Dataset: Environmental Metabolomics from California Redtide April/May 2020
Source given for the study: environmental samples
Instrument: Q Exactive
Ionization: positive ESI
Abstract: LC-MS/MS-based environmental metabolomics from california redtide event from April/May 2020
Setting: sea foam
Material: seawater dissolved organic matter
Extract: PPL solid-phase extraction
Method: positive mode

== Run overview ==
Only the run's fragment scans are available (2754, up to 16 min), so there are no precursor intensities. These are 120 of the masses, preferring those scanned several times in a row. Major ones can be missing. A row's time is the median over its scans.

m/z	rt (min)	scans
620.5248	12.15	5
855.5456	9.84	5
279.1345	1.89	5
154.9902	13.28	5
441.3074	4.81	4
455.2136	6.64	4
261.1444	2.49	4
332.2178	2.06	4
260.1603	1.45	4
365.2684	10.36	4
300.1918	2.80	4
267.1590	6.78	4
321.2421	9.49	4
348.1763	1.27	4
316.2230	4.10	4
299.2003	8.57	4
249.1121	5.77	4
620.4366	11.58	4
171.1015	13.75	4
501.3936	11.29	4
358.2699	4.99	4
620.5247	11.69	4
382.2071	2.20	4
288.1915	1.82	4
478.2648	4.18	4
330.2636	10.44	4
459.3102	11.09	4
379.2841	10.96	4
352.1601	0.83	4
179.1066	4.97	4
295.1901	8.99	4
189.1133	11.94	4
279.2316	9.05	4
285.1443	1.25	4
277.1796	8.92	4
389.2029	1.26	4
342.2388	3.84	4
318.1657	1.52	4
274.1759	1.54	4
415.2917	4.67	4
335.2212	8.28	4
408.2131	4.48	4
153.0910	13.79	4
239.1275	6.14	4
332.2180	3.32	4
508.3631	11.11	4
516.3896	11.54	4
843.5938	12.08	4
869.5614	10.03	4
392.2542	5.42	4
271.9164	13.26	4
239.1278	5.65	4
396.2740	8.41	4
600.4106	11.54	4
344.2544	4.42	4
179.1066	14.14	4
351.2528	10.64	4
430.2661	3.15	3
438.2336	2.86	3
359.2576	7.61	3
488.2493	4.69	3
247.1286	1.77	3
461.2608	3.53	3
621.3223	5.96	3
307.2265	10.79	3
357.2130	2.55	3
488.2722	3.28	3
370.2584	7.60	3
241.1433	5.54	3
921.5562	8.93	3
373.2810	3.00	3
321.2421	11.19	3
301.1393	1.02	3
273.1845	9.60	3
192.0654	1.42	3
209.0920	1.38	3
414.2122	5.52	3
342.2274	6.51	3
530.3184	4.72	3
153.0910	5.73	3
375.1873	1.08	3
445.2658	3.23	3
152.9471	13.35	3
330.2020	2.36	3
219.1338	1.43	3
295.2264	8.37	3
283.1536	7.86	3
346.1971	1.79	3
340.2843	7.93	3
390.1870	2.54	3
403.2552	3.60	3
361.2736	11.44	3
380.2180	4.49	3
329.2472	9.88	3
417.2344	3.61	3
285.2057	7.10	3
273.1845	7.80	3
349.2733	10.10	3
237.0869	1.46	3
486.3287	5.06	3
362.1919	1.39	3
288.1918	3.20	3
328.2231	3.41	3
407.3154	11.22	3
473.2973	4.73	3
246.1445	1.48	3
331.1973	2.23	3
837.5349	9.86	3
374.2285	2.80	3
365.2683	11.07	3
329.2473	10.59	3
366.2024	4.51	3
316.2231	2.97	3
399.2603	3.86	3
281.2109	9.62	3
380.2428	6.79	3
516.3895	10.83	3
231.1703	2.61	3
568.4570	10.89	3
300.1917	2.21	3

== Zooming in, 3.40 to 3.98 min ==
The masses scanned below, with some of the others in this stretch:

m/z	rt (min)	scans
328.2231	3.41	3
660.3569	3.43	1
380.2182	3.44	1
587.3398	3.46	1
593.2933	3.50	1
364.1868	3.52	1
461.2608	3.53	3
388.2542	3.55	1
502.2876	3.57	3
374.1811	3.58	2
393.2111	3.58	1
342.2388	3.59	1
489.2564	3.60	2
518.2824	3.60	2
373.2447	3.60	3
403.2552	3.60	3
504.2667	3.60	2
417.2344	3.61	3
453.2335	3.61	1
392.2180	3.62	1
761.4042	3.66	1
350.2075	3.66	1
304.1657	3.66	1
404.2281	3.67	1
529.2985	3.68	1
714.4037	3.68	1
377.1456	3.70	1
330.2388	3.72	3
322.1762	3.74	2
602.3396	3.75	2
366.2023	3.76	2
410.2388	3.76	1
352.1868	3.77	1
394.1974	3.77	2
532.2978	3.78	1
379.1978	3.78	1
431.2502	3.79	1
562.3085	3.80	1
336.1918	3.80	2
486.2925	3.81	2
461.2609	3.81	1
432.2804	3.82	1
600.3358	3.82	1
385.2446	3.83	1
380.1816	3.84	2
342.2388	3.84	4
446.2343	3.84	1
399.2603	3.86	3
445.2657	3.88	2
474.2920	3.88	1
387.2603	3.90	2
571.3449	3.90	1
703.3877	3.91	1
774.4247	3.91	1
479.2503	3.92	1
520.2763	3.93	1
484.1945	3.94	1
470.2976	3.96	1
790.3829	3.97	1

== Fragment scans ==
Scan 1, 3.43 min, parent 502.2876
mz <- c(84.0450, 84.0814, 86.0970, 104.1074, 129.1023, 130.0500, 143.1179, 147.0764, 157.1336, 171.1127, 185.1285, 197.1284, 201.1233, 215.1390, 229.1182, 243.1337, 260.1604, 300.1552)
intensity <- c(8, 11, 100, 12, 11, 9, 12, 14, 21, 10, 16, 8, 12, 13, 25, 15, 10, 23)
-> Best ion formula, uncertain: C22H40N5O8+. (p = 0.62).
Annotated peaks:
- 84.0450 = C4H6NO+
- 84.0814 = C5H10N+
- 86.0970 = C5H12N+
- 104.1074 = C5H14NO+
- 129.1023 = C6H13N2O+
- 130.0500 = C5H8NO3+
- 143.1179 = C7H15N2O+
- 147.0764 = C5H11N2O3+
- 157.1336 = C8H17N2O+
- 171.1127 = C8H15N2O2+
- 185.1285 = C9H17N2O2+
- 197.1284 = C10H17N2O2+
- 201.1233 = C9H17N2O3+
- 215.1390 = C10H19N2O3+
- 229.1182 = C10H17N2O4+
- 243.1337 = C11H19N2O4+
- 260.1604 = C11H22N3O4+
- 300.1552 = C13H22N3O5+

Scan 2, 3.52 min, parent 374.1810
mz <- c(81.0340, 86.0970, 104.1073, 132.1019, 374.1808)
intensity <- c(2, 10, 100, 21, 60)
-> Low-mass fragments fit 132.1019 C6H14NO2+, 104.1073 C5H14NO+, 86.0970 C5H12N+. Often a marker: 104.1073 (choline); isomers are possible. Tentative formulas, best first: C17H28NO8+, score 0.89.

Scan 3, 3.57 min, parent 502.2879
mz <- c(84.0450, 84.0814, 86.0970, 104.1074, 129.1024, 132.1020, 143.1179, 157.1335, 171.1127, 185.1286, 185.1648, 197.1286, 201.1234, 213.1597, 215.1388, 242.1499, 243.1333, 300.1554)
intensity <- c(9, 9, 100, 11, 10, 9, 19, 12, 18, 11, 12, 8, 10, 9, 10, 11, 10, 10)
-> Best ion formula, uncertain: C22H40N5O8+. (p = 0.62).
Annotated peaks:
- 84.0450 = C4H6NO+
- 84.0814 = C5H10N+
- 86.0970 = C5H12N+
- 104.1074 = C5H14NO+
- 129.1024 = C6H13N2O+
- 132.1020 = C6H14NO2+
- 143.1179 = C7H15N2O+
- 157.1335 = C8H17N2O+
- 171.1127 = C8H15N2O2+
- 185.1286 = C9H17N2O2+
- 185.1648 = C10H21N2O+
- 197.1286 = C10H17N2O2+
- 201.1234 = C9H17N2O3+
- 213.1597 = C11H21N2O2+
- 215.1388 = C10H19N2O3+
- 242.1499 = C11H20N3O3+
- 300.1554 = C13H22N3O5+

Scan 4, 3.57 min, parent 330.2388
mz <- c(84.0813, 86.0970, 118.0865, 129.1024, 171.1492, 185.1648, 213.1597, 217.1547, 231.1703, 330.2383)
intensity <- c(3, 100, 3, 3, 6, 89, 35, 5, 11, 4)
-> [M+H]+ of C16H31N3O4; a weak lead is Ile-Val-Val, CCC(C)C(N)C(=O)NC(C(=O)NC(C(=O)O)C(C)C)C(C)C or something close to it. (p = 0.52). Class: Polypeptides.
Ranked candidates for C16H31N3O4 [M+H]+:
- Ile-Val-Val, CCC(C)C(N)C(=O)NC(C(=O)NC(C(=O)O)C(C)C)C(C)C (0.22)
- Leu-Val-Val, CC(C)CC(N)C(=O)NC(C(=O)NC(C(=O)O)C(C)C)C(C)C (0.19)
- Val-Leu-Val, CC(C)CC(NC(=O)C(N)C(C)C)C(=O)NC(C(=O)O)C(C)C (0.03)
- something else (0.56)
Annotated peaks:
- 86.0970 = C5H12N+
- 171.1492 = C9H19N2O+
- 185.1648 = C10H21N2O+
- 213.1597 = C11H21N2O2+
- 217.1547 = C10H21N2O3+
- 231.1703 = C11H23N2O3+
- 330.2383 = precursor

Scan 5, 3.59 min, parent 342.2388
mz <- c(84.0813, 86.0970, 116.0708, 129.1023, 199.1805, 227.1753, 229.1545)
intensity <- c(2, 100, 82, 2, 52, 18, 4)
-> [M+H]+ of C17H31N3O4; a weak lead is Ile-Ile-Pro, CCC(C)C(N)C(=O)NC(C(=O)N1CCCC1C(=O)O)C(C)CC or something close to it. (p = 0.53). Class: Carboxylic acids and derivatives.
Ranked candidates for C17H31N3O4 [M+H]+:
- Ile-Ile-Pro, CCC(C)C(N)C(=O)NC(C(=O)N1CCCC1C(=O)O)C(C)CC (0.25)
- Ile-Leu-Pro, CCC(C)C(N)C(=O)NC(CC(C)C)C(=O)N1CCCC1C(=O)O (0.08)
- Leu-Ile-Pro, CCC(C)C(NC(=O)C(N)CC(C)C)C(=O)N1CCCC1C(=O)O (0.05)
- Leu-Leu-Pro, CC(C)CC(N)C(=O)NC(CC(C)C)C(=O)N1CCCC1C(=O)O (0.05)
- something else (0.57)
Annotated peaks:
- 86.0970 = C5H12N+
- 116.0708 = C5H10NO2+
- 199.1805 = C11H23N2O+
- 227.1753 = C12H23N2O2+

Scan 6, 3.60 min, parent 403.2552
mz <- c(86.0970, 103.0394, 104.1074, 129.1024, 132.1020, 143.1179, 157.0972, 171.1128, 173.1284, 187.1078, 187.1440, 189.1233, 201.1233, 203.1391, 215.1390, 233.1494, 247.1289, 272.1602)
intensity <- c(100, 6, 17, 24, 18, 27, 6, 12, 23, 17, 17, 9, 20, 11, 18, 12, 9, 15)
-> Best ion formula, uncertain: C18H35N4O6+. (p = 0.60).
Annotated peaks:
- 86.0970 = C5H12N+
- 103.0394 = C4H7O3+
- 104.1074 = C5H14NO+
- 129.1024 = C6H13N2O+
- 132.1020 = C6H14NO2+
- 143.1179 = C7H15N2O+
- 157.0972 = C7H13N2O2+
- 171.1128 = C8H15N2O2+
- 173.1284 = C8H17N2O2+
- 187.1078 = C8H15N2O3+
- 187.1440 = C9H19N2O2+
- 189.1233 = C8H17N2O3+
- 201.1233 = C9H17N2O3+
- 203.1391 = C9H19N2O3+
- 215.1390 = C10H19N2O3+
- 233.1494 = C10H21N2O4+
- 247.1289 = C10H19N2O5+
- 272.1602 = C12H22N3O4+

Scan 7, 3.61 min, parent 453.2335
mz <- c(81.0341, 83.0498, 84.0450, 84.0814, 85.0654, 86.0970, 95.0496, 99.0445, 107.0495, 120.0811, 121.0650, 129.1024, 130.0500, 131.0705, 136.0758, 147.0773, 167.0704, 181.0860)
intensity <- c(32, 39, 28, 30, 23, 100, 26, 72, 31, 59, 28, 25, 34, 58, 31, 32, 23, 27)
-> Best ion formula, uncertain: C19H34N4NaO7+. This ion alone may not settle the call. (p = 0.61).
Annotated peaks:
- 81.0341 = C5H5O+
- 83.0498 = C5H7O+
- 84.0450 = C4H6NO+
- 84.0814 = C5H10N+
- 85.0654 = C5H9O+
- 86.0970 = C5H12N+
- 95.0496 = C6H7O+
- 99.0445 = C5H7O2+
- 107.0495 = C7H7O+
- 120.0811 = C8H10N+
- 121.0650 = C8H9O+
- 129.1024 = C6H13N2O+
- 130.0500 = C5H8NO3+
- 131.0705 = C6H11O3+
- 136.0758 = C8H10NO+
- 167.0704 = C9H11O3+
- 181.0860 = C10H13O3+

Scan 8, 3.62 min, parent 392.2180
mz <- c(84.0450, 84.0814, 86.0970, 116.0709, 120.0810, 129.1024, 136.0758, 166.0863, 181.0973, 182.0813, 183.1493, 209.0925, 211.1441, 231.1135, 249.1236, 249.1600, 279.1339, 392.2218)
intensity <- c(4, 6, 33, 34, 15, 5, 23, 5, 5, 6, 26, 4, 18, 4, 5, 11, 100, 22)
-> [M+H]+ of C20H29N3O5; a weak lead is Ile-Pro-Tyr, CCC(C)C(N)C(=O)N1CCCC1C(=O)NC(Cc1ccc(O)cc1)C(=O)O or something close to it. (p = 0.51).
Annotated peaks:
- 84.0450 = C4H6NO+
- 84.0814 = C5H10N+
- 86.0970 = C5H12N+
- 116.0709 = C5H10NO2+
- 120.0810 = C8H10N+
- 129.1024 = C6H13N2O+
- 136.0758 = C8H10NO+
- 166.0863 = C9H12NO2+
- 181.0973 = C9H13N2O2+
- 182.0813 = C9H12NO3+
- 183.1493 = C10H19N2O+
- 211.1441 = C11H19N2O2+
- 231.1135 = C13H15N2O2+
- 249.1236 = C13H17N2O3+
- 249.1600 = C14H21N2O2+
- 279.1339 = C14H19N2O4+
- 392.2218 = precursor

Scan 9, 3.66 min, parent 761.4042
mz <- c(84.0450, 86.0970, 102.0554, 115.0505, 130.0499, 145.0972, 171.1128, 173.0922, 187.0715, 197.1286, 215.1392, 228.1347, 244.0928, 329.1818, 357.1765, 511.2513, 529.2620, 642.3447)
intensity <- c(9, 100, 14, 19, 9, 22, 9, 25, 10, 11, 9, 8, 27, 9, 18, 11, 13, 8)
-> Low-mass fragments fit 173.0922 C7H13N2O3+, 171.1128 C8H15N2O2+, 130.0499 C5H8NO3+, 115.0505 C4H7N2O2+, 102.0554 C4H8NO2+, 86.0970 C5H12N+, 84.0450 C4H6NO+. Often a marker: 86.0970 (leucine or isoleucine immonium); isomers are possible.

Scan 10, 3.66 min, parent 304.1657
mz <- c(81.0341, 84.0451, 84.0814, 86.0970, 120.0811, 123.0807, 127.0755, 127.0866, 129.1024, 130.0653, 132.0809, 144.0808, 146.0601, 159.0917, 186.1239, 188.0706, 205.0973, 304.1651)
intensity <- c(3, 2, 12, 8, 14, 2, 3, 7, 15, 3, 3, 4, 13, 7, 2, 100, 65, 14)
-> [M+H]+ of C16H21N3O3; a weak lead is Val-trp, CC(C)C(N)C(=O)NC(Cc1c[nH]c2ccccc12)C(=O)O or something close to it. (p = 0.61). Class: Carboxylic acids and derivatives.
Annotated peaks:
- 84.0814 = C5H10N+
- 86.0970 = C5H12N+
- 120.0811 = C8H10N+
- 127.0866 = C6H11N2O+
- 129.1024 = C6H13N2O+
- 146.0601 = C9H8NO+
- 159.0917 = C10H11N2+
- 188.0706 = C11H10NO2+
- 205.0973 = C11H13N2O2+
- 304.1651 = precursor

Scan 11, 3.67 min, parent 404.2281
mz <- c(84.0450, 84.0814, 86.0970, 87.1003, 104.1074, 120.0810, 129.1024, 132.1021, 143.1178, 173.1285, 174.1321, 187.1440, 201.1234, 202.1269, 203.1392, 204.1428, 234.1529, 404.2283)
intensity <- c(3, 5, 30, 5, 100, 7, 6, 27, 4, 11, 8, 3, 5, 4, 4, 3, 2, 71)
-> Low-mass fragments fit 173.1285 C8H17N2O2+, 132.1021 C6H14NO2+, 129.1024 C6H13N2O+, 120.0810 C8H10N+, 104.1074 C5H14NO+, 86.0970 C5H12N+. Often a marker: 104.1074 (choline), 86.0970 (leucine or isoleucine immonium); isomers are possible.

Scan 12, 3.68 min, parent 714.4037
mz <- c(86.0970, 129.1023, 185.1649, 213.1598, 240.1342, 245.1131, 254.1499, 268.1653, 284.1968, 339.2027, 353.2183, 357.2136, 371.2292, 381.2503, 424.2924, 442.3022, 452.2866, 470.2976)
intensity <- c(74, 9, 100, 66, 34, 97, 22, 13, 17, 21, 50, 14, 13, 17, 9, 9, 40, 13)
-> Low-mass fragments fit 129.1023 C6H13N2O+, 86.0970 C5H12N+. Often a marker: 86.0970 (leucine or isoleucine immonium); isomers are possible.

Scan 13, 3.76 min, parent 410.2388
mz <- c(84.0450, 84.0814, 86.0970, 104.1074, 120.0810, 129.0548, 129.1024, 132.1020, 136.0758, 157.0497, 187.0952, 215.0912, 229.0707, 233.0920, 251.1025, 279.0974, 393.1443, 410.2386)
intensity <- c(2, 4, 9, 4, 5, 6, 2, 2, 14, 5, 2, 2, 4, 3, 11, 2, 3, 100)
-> Low-mass fragments fit 157.0497 C7H9O4+, 136.0758 C8H10NO+, 132.1020 C6H14NO2+, 129.1024 C6H13N2O+, 129.0548 C6H9O3+, 120.0810 C8H10N+, 104.1074 C5H14NO+, 86.0970 C5H12N+, 84.0814 C5H10N+, 84.0450 C4H6NO+. Often a marker: 136.0758 (tyrosine immonium), 120.0810 (phenylalanine immonium), 104.1074 (choline); isomers are possible.

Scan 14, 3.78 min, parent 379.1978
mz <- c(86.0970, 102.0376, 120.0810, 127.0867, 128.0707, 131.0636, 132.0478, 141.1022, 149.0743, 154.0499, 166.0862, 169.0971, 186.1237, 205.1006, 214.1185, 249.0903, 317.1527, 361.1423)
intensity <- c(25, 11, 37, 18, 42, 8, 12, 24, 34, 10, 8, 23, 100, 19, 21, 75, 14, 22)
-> Low-mass fragments fit 169.0971 C8H13N2O2+, 154.0499 C7H8NO3+, 141.1022 C7H13N2O+, 128.0707 C6H10NO2+, 127.0867 C6H11N2O+, 120.0810 C8H10N+, 86.0970 C5H12N+. Often a marker: 120.0810 (phenylalanine immonium), 86.0970 (leucine or isoleucine immonium); isomers are possible.

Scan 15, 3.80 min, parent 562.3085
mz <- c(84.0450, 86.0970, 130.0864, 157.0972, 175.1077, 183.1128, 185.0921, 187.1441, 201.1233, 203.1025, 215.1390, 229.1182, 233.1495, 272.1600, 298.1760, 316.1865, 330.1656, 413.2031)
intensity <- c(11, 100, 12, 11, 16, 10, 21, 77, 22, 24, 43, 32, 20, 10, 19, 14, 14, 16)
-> Low-mass fragments fit 157.0972 C7H13N2O2+, 130.0864 C6H12NO2+, 86.0970 C5H12N+, 84.0450 C4H6NO+. Often a marker: 86.0970 (leucine or isoleucine immonium); isomers are possible.

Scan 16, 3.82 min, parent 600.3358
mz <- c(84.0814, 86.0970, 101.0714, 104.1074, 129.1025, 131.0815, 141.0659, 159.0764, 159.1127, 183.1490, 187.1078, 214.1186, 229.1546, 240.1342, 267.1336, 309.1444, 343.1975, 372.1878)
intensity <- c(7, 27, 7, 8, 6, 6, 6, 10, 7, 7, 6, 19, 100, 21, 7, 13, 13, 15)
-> Ion C26H46N7O9+, likely [M+H]+ of C26H45N7O9; structure open. (p = 0.80).
Annotated peaks:
- 84.0814 = C5H10N+
- 86.0970 = C5H12N+
- 101.0714 = C4H9N2O+
- 104.1074 = C5H14NO+
- 129.1025 = C6H13N2O+
- 141.0659 = C6H9N2O2+
- 159.0764 = C6H11N2O3+
- 159.1127 = C7H15N2O2+
- 183.1490 = C10H19N2O+
- 187.1078 = C8H15N2O3+
- 214.1186 = C9H16N3O3+
- 229.1546 = C11H21N2O3+
- 240.1342 = C11H18N3O3+
- 267.1336 = C13H19N2O4+
- 309.1444 = C15H21N2O5+
- 372.1878 = C15H26N5O6+

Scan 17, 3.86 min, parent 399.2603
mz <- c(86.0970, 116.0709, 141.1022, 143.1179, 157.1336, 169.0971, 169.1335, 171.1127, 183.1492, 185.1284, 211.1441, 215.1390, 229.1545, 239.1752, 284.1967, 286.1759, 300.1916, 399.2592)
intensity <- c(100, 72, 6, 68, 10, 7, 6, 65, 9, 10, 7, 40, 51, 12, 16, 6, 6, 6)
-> [M+H]+ of C19H34N4O5; a weak lead is Ile-Gly-Leu-Pro, CCC(C)C(N)C(=O)NCC(=O)NC(CC(C)C)C(=O)N1CCCC1C(=O)O or something close to it. (p = 0.50). Class: Polypeptides.
Annotated peaks:
- 86.0970 = C5H12N+
- 116.0709 = C5H10NO2+
- 141.1022 = C7H13N2O+
- 143.1179 = C7H15N2O+
- 157.1336 = C8H17N2O+
- 169.0971 = C8H13N2O2+
- 169.1335 = C9H17N2O+
- 171.1127 = C8H15N2O2+
- 183.1492 = C10H19N2O+
- 185.1284 = C9H17N2O2+
- 211.1441 = C11H19N2O2+
- 215.1390 = C10H19N2O3+
- 229.1545 = C11H21N2O3+
- 239.1752 = C13H23N2O2+
- 284.1967 = C14H26N3O3+
- 286.1759 = C13H24N3O4+
- 300.1916 = C14H26N3O4+
- 399.2592 = precursor

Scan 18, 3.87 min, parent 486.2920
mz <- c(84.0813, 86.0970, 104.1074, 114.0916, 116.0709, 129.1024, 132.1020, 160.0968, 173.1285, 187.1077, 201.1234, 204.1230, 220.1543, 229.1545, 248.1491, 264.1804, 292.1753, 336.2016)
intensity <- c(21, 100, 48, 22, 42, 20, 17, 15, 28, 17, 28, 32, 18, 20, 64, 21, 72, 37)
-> Best ion formula, uncertain: C22H40N5O7+. (p = 0.88).
Annotated peaks:
- 84.0813 = C5H10N+
- 86.0970 = C5H12N+
- 104.1074 = C5H14NO+
- 114.0916 = C6H12NO+
- 116.0709 = C5H10NO2+
- 129.1024 = C6H13N2O+
- 132.1020 = C6H14NO2+
- 160.0968 = C7H14NO3+
- 173.1285 = C8H17N2O2+
- 187.1077 = C8H15N2O3+
- 201.1234 = C9H17N2O3+
- 204.1230 = C9H18NO4+
- 220.1543 = C10H22NO4+
- 229.1545 = C11H21N2O3+
- 248.1491 = C11H22NO5+
- 264.1804 = C12H26NO5+
- 292.1753 = C13H26NO6+
- 336.2016 = C15H30NO7+

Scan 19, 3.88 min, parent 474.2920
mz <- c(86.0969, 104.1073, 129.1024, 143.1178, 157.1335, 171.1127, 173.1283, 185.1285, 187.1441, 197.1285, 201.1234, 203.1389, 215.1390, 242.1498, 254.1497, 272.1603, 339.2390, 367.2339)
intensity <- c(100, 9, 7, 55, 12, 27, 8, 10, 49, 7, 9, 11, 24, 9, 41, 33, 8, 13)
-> Ion C21H40N5O7+, likely [M+H]+ of C21H39N5O7; structure open. (p = 0.89).
Annotated peaks:
- 86.0969 = C5H12N+
- 104.1073 = C5H14NO+
- 129.1024 = C6H13N2O+
- 143.1178 = C7H15N2O+
- 157.1335 = C8H17N2O+
- 171.1127 = C8H15N2O2+
- 173.1283 = C8H17N2O2+
- 185.1285 = C9H17N2O2+
- 187.1441 = C9H19N2O2+
- 197.1285 = C10H17N2O2+
- 201.1234 = C9H17N2O3+
- 203.1389 = C9H19N2O3+
- 215.1390 = C10H19N2O3+
- 242.1498 = C11H20N3O3+
- 254.1497 = C12H20N3O3+
- 272.1603 = C12H22N3O4+
- 367.2339 = C18H31N4O4+

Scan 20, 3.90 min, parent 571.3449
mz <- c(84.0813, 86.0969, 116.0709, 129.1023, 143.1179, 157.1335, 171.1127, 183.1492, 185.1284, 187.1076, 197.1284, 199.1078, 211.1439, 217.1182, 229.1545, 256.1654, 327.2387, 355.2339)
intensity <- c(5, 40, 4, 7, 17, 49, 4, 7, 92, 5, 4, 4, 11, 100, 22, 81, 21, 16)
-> Best ion formula, uncertain: C26H47N6O8+. This ion alone may not settle the call. (p = 0.62).
Annotated peaks:
- 84.0813 = C5H10N+
- 86.0969 = C5H12N+
- 116.0709 = C5H10NO2+
- 129.1023 = C6H13N2O+
- 143.1179 = C7H15N2O+
- 157.1335 = C8H17N2O+
- 171.1127 = C8H15N2O2+
- 183.1492 = C10H19N2O+
- 185.1284 = C9H17N2O2+
- 187.1076 = C8H15N2O3+
- 197.1284 = C10H17N2O2+
- 199.1078 = C9H15N2O3+
- 211.1439 = C11H19N2O2+
- 217.1182 = C9H17N2O4+
- 229.1545 = C11H21N2O3+
- 256.1654 = C12H22N3O3+
- 327.2387 = C16H31N4O3+

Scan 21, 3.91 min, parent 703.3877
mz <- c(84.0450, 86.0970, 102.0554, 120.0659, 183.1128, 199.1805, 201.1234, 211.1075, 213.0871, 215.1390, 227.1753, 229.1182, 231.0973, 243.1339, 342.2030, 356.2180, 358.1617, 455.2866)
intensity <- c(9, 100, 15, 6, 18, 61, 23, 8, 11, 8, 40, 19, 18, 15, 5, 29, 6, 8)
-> Low-mass fragments fit 120.0659 C4H10NO3+, 102.0554 C4H8NO2+, 86.0970 C5H12N+, 84.0450 C4H6NO+. Often a marker: 86.0970 (leucine or isoleucine immonium); isomers are possible.

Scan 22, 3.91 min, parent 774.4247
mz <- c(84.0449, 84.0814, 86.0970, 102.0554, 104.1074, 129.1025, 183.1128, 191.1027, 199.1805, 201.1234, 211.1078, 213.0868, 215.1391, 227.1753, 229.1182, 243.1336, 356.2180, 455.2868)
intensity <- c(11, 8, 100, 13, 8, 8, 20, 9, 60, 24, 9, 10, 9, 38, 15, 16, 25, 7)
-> Low-mass fragments fit 129.1025 C6H13N2O+, 104.1074 C5H14NO+, 102.0554 C4H8NO2+, 86.0970 C5H12N+, 84.0814 C5H10N+, 84.0449 C4H6NO+. Often a marker: 86.0970 (leucine or isoleucine immonium); isomers are possible.

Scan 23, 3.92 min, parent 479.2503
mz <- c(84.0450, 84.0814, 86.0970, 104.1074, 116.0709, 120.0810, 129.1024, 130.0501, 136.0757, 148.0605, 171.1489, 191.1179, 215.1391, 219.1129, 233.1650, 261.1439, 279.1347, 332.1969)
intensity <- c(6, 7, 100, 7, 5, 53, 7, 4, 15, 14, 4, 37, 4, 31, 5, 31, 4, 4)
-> Low-mass fragments fit 148.0605 C5H10NO4+, 136.0757 C8H10NO+, 129.1024 C6H13N2O+, 120.0810 C8H10N+, 116.0709 C5H10NO2+, 104.1074 C5H14NO+, 86.0970 C5H12N+, 84.0814 C5H10N+, 84.0450 C4H6NO+. Often a marker: 120.0810 (phenylalanine immonium), 86.0970 (leucine or isoleucine immonium); isomers are possible.

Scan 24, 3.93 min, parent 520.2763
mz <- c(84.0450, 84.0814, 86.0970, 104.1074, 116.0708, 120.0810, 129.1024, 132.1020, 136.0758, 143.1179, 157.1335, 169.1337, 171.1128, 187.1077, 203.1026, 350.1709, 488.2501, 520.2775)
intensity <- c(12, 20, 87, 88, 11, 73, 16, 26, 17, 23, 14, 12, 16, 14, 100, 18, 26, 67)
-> Ion C25H38N5O7+, likely [M+H]+ of C25H37N5O7; structure open. (p = 0.90). Class: Polypeptides.
Annotated peaks:
- 84.0450 = C4H6NO+
- 84.0814 = C5H10N+
- 86.0970 = C5H12N+
- 104.1074 = C5H14NO+
- 116.0708 = C5H10NO2+
- 120.0810 = C8H10N+
- 129.1024 = C6H13N2O+
- 132.1020 = C6H14NO2+
- 136.0758 = C8H10NO+
- 143.1179 = C7H15N2O+
- 157.1335 = C8H17N2O+
- 169.1337 = C9H17N2O+
- 171.1128 = C8H15N2O2+
- 187.1077 = C8H15N2O3+
- 203.1026 = C8H15N2O4+
- 350.1709 = C17H24N3O5+
- 488.2501 = C24H34N5O6+
- 520.2775 = precursor

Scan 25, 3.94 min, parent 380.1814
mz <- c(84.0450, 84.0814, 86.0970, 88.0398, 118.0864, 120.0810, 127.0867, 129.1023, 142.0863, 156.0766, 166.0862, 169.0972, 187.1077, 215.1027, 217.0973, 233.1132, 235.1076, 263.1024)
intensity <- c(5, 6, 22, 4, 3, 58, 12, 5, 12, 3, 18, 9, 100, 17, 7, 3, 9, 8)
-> Likely Asp-Val-Phe, CC(C)C(NC(=O)C(N)CC(=O)O)C(=O)NC(Cc1ccccc1)C(=O)O or a close isomer (C18H25N3O6, [M+H]+). (p = 0.71). Class: Polypeptides.
Annotated peaks:
- 84.0450 = C4H6NO+
- 84.0814 = C5H10N+
- 86.0970 = C5H12N+
- 88.0398 = C3H6NO2+
- 120.0810 = C8H10N+
- 127.0867 = C6H11N2O+
- 129.1023 = C6H13N2O+
- 142.0863 = C7H12NO2+
- 166.0862 = C9H12NO2+
- 169.0972 = C8H13N2O2+
- 187.1077 = C8H15N2O3+
- 215.1027 = C9H15N2O4+
- 217.0973 = C12H13N2O2+
- 235.1076 = C12H15N2O3+
- 263.1024 = C13H15N2O4+

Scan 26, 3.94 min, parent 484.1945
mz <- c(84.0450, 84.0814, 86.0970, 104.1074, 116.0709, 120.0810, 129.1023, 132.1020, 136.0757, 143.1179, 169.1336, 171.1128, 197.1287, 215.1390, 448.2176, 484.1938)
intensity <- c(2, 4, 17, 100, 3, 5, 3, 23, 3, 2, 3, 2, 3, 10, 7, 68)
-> Low-mass fragments fit 132.1020 C6H14NO2+, 104.1074 C5H14NO+, 86.0970 C5H12N+. Often a marker: 104.1074 (choline); isomers are possible.

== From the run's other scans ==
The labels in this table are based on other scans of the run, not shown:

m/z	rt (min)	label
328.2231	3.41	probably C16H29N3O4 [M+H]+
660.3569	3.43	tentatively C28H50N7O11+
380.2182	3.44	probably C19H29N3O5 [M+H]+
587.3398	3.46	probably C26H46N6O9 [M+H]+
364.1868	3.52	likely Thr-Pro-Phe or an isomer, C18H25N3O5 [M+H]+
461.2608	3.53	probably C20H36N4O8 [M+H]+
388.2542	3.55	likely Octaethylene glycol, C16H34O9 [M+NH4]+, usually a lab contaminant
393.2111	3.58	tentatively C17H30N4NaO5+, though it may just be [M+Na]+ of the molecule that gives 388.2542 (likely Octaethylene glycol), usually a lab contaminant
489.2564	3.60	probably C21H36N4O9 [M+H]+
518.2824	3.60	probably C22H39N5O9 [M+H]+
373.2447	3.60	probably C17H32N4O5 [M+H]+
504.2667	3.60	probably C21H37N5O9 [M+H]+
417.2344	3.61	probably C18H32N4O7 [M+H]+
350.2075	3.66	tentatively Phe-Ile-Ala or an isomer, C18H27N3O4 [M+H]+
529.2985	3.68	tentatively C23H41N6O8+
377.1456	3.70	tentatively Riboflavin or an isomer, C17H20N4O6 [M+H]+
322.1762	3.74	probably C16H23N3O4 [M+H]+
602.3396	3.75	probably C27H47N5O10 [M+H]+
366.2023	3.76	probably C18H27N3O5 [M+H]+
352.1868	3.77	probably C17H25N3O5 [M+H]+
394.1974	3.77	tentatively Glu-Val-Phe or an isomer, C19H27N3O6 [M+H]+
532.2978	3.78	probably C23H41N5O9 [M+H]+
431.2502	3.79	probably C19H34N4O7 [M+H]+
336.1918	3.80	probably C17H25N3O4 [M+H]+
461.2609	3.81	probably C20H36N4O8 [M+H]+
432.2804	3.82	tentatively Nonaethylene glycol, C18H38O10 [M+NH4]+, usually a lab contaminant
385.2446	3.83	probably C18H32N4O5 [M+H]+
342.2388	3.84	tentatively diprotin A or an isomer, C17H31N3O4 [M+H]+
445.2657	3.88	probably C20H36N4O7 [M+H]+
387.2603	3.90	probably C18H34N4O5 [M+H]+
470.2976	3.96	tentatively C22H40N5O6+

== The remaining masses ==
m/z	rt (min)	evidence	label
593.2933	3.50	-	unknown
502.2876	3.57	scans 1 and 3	tentatively C22H40N5O8+
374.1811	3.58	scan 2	unknown
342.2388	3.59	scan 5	tentatively Ile-Ile-Pro or an isomer, C17H31N3O4 [M+H]+
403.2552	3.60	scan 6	tentatively C18H35N4O6+
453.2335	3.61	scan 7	tentatively C19H34N4NaO7+
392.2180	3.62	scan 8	tentatively Ile-Pro-Tyr or an isomer, C20H29N3O5 [M+H]+
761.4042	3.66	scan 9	unknown
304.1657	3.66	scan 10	tentatively Val-trp or an isomer, C16H21N3O3 [M+H]+
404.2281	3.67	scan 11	unknown
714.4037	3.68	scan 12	unknown
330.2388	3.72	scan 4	tentatively Ile-Val-Val or an isomer, C16H31N3O4 [M+H]+
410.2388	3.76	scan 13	unknown
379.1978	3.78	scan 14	unknown
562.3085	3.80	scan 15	unknown
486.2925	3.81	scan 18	tentatively C22H40N5O7+
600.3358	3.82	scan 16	probably C26H45N7O9 [M+H]+
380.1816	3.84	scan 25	likely Asp-Val-Phe or an isomer, C18H25N3O6 [M+H]+
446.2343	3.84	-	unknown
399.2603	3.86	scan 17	tentatively Ile-Gly-Leu-Pro or an isomer, C19H34N4O5 [M+H]+
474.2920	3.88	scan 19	probably C21H39N5O7 [M+H]+
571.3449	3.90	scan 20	tentatively C26H47N6O8+
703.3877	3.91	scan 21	unknown
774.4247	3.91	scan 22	unknown
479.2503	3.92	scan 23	unknown
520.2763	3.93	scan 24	probably C25H37N5O7 [M+H]+
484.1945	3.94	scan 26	unknown
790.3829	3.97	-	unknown